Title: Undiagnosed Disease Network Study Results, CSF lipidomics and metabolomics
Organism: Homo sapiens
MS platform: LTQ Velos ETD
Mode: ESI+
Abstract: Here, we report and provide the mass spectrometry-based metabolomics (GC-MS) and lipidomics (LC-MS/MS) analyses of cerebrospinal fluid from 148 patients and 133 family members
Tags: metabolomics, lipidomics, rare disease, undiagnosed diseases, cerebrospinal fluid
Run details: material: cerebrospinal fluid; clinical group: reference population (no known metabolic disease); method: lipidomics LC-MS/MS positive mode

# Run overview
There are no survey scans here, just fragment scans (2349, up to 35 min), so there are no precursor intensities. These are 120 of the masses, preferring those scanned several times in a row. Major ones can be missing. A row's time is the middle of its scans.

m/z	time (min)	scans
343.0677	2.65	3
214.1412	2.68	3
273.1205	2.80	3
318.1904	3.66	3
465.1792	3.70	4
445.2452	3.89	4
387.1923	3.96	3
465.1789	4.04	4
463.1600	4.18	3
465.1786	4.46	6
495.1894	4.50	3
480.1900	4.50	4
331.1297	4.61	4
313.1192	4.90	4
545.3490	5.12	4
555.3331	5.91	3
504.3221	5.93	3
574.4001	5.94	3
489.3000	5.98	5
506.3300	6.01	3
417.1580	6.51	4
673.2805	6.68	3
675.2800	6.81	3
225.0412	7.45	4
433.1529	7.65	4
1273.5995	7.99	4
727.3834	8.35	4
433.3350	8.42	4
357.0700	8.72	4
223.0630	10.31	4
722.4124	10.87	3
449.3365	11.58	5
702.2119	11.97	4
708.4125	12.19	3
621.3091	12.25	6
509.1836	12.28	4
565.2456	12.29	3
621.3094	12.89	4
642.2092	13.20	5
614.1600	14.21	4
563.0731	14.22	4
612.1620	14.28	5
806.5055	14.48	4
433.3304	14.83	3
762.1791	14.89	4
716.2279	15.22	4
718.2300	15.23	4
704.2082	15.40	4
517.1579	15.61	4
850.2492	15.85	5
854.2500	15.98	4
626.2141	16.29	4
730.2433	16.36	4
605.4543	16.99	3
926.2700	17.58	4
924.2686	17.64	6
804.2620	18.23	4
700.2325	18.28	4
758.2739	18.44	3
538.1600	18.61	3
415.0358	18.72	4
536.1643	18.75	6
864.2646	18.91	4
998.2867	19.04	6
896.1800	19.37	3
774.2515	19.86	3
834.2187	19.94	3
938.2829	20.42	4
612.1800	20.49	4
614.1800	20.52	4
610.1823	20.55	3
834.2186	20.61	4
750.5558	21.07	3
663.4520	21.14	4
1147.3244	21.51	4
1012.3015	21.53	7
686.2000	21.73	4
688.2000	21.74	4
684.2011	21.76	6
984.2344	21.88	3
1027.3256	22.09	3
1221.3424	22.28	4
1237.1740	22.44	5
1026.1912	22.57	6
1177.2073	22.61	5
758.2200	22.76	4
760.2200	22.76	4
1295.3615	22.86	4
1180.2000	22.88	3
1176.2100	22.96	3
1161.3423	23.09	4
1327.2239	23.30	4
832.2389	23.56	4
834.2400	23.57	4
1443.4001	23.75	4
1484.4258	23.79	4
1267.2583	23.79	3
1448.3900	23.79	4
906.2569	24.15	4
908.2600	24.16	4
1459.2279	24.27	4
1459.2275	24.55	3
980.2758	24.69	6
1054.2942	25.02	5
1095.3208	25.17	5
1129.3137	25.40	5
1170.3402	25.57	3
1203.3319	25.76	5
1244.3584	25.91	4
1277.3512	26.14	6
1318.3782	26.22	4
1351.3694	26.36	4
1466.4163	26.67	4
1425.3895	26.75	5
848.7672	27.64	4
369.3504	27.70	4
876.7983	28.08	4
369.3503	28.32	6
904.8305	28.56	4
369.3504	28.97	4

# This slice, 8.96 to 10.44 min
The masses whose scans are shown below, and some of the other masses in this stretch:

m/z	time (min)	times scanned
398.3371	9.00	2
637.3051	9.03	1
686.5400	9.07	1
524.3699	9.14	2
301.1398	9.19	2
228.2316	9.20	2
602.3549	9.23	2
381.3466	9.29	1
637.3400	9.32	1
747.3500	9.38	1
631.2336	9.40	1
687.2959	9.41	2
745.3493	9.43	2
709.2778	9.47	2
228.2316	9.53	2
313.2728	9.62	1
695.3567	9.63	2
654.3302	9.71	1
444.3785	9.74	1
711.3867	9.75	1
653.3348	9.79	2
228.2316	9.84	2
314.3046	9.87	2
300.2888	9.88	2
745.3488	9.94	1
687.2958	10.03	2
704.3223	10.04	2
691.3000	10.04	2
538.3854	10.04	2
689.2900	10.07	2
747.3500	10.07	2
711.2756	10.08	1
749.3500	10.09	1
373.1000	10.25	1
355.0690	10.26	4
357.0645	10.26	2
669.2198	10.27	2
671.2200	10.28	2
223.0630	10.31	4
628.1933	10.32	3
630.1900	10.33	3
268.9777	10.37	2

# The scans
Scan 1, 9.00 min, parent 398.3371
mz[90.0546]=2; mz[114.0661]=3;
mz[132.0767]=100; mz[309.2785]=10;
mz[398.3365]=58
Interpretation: Candidate ion formulas, none certain: C22H44N3O3+ 0.71. If right, neutral C22H43N3O3, [M+H]+. Under C22H44N3O3+: fragments: 309.2785 C20H37O2+, 132.0767 C4H10N3O2+.

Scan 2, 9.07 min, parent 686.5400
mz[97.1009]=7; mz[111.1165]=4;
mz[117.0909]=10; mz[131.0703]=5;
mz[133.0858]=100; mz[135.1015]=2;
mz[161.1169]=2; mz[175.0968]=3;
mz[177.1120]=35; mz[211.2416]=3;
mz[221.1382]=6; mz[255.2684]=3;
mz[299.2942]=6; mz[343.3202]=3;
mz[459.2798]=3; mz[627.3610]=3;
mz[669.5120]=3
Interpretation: Fragment formulas: 177.1120 C8H17O4+, 133.0858 C6H13O3+. Tentatively CCCCCCCCCCCCCCCOCCOCCOCCOCCOCCOCCOCCOCCOCCOCCO or a related isomer (C35H72O11, [M+NH4]+). (p = 0.52) Class: Organooxygen compounds.

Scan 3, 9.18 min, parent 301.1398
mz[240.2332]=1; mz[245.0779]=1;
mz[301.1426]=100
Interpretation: Composition C16H22NaO4+; not identified further. Another ion of the same compound would help confirm this.

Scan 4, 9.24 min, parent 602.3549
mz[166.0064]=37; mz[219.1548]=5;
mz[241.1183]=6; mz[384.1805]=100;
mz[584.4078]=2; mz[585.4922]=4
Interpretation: Likely Cn1c(=O)n(Cc2cc(C(C)(C)C)c(O)c(C(C)(C)C)c2)c(=O)n(Cc2cc(C(C)(C)C)c(O)c(C(C)(C)C)c2)c1=O (C34H49N3O5, [M+Na]+). (p = 0.73). Class: Benzene and substituted derivatives. This scan alone may not settle the call.
Chance of each structure for C34H49N3O5 [M+Na]+:
Cn1c(=O)n(Cc2cc(C(C)(C)C)c(O)c(C(C)(C)C)c2)c(=O)n(Cc2cc(C(C)(C)C)c(O)c(C(C)(C)C)c2)c1=O, p=0.73
something else, p=0.27

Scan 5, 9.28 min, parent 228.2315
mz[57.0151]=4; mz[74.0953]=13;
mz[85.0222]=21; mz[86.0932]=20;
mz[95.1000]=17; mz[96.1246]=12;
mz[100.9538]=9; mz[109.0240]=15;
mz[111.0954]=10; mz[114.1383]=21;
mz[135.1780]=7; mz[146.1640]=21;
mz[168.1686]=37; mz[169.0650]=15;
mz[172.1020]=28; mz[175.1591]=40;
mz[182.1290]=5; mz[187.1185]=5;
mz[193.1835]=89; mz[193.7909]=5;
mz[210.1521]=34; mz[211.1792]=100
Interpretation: Tentative composition C14H30NO+. This scan alone may not settle the call.

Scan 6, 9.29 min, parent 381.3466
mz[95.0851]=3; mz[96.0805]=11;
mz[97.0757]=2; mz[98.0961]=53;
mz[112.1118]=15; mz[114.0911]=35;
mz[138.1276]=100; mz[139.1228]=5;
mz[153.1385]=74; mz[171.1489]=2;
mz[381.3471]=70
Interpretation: Peaks explained: 153.1385 C9H17N2+, 138.1276 C9H16N+, 114.0911 C6H12NO+, 112.1118 C7H14N+, 98.0961 C6H12N+, 96.0805 C6H10N+. Tentative composition C23H45N2O2+. (p = 0.68)

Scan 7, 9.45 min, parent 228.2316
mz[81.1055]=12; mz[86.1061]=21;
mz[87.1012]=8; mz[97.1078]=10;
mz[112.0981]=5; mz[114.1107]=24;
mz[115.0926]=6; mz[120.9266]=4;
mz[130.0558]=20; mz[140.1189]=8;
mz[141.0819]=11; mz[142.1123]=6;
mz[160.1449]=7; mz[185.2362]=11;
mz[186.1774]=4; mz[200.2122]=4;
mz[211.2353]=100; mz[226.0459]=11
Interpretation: Tentative composition C14H30NO+. This scan alone may not settle the call.

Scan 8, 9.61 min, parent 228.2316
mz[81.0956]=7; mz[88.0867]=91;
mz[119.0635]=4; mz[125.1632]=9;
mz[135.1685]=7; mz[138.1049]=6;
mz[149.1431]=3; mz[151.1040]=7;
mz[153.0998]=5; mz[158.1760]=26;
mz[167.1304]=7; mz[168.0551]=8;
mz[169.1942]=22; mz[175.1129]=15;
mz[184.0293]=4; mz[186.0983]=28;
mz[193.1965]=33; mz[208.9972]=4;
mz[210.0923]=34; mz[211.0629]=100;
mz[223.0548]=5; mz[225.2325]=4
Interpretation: Tentative composition C14H30NO+. This scan alone may not settle the call.

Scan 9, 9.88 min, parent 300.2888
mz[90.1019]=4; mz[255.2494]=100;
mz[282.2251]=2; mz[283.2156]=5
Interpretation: Composition C18H38NO2+; not identified further. This scan alone may not settle the call. Some main peaks are unassigned, so the spectrum may be mixed.

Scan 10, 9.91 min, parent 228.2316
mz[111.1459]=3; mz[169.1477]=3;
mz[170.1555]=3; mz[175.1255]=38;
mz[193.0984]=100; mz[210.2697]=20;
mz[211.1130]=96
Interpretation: Tentative composition C14H30NO+. This scan alone may not settle the call. Some main peaks are unassigned, so the spectrum may be mixed.

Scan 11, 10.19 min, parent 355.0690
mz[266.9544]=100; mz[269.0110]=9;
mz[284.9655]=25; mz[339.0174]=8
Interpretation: Likely inorganic or metal-containing ion. (p = 0.65)

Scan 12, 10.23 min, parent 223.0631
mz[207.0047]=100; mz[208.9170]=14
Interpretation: Likely siloxane background ion. This scan alone may not settle the call. (p = 0.93)

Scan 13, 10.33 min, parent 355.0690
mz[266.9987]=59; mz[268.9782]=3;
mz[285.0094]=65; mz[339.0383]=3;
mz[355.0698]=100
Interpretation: Likely siloxane background ion. (p = 0.95)

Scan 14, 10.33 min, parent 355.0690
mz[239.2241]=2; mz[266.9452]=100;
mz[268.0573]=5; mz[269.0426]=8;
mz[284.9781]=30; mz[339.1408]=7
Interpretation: Likely siloxane background ion. This scan alone may not settle the call. (p = 0.93)

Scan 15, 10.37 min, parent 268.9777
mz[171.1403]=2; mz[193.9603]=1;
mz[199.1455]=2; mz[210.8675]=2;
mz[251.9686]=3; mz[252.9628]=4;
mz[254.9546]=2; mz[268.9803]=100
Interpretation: Likely inorganic or metal-containing ion. (p = 0.65)

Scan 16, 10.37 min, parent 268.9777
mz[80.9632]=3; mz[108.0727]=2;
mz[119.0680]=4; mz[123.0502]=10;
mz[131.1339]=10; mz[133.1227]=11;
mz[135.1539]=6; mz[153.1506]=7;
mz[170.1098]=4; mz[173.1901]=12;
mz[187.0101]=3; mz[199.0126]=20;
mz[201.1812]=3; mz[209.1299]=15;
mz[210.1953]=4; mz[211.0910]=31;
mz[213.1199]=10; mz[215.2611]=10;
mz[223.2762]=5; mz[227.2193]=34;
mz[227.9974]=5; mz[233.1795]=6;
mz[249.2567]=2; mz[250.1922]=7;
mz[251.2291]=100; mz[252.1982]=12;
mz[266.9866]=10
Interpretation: No confident match or formula.

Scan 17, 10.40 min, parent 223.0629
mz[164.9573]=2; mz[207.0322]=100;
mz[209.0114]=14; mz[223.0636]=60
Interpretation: Likely siloxane background ion. (p = 0.95)

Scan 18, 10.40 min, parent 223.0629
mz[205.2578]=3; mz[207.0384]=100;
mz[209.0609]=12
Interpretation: Likely siloxane background ion. This scan alone may not settle the call. (p = 0.93)

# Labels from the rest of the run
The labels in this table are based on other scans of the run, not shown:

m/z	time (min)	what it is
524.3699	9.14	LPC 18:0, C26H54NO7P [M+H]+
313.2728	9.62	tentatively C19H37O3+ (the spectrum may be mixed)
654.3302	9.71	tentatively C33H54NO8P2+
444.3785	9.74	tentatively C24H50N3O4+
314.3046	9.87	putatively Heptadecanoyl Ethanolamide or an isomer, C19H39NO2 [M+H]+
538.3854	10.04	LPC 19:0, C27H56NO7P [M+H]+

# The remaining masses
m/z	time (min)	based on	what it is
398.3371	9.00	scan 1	not assigned
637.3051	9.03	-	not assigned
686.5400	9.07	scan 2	tentatively CCCCCCCCCCCCCCCOCCOCCOCCOCCOCCOCCOCCOCCOCCOCCO or an isomer, C35H72O11 [M+NH4]+, usually a lab contaminant
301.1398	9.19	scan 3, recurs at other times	probably C16H22NaO4+ (perhaps background, or a peak's tail)
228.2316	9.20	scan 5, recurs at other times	tentatively C14H30NO+ (perhaps background, or a peak's tail)
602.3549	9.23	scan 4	likely Cn1c(=O)n(Cc2cc(C(C)(C)C)c(O)c(C(C)(C)C)c2)c(=O)n(Cc2cc(C(C)(C)C)c(O)c(C(C)(C)C)c2)c1=O, C34H49N3O5 [M+Na]+, usually a lab contaminant
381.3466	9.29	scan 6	tentatively C23H45N2O2+
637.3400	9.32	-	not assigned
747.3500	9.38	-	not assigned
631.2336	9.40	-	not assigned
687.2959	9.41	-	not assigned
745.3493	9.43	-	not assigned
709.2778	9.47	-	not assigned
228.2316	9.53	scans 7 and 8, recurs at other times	tentatively C14H30NO+ (perhaps background, or a peak's tail)
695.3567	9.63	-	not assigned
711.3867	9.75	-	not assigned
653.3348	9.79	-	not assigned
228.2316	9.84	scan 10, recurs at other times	tentatively C14H30NO+ (the spectrum may be mixed) (perhaps background, or a peak's tail)
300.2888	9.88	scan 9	probably C18H38NO2+ (the spectrum may be mixed)
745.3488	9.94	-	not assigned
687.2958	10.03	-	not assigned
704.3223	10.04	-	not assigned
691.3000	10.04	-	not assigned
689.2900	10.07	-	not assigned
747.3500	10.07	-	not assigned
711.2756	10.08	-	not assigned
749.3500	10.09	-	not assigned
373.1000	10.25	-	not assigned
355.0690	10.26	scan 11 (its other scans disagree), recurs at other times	probably an inorganic or metal-containing ion (perhaps background, or a peak's tail)
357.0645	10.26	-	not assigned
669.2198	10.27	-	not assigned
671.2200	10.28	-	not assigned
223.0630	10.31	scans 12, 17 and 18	probably a siloxane background ion
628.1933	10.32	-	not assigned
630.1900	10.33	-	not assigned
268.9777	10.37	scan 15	probably an inorganic or metal-containing ion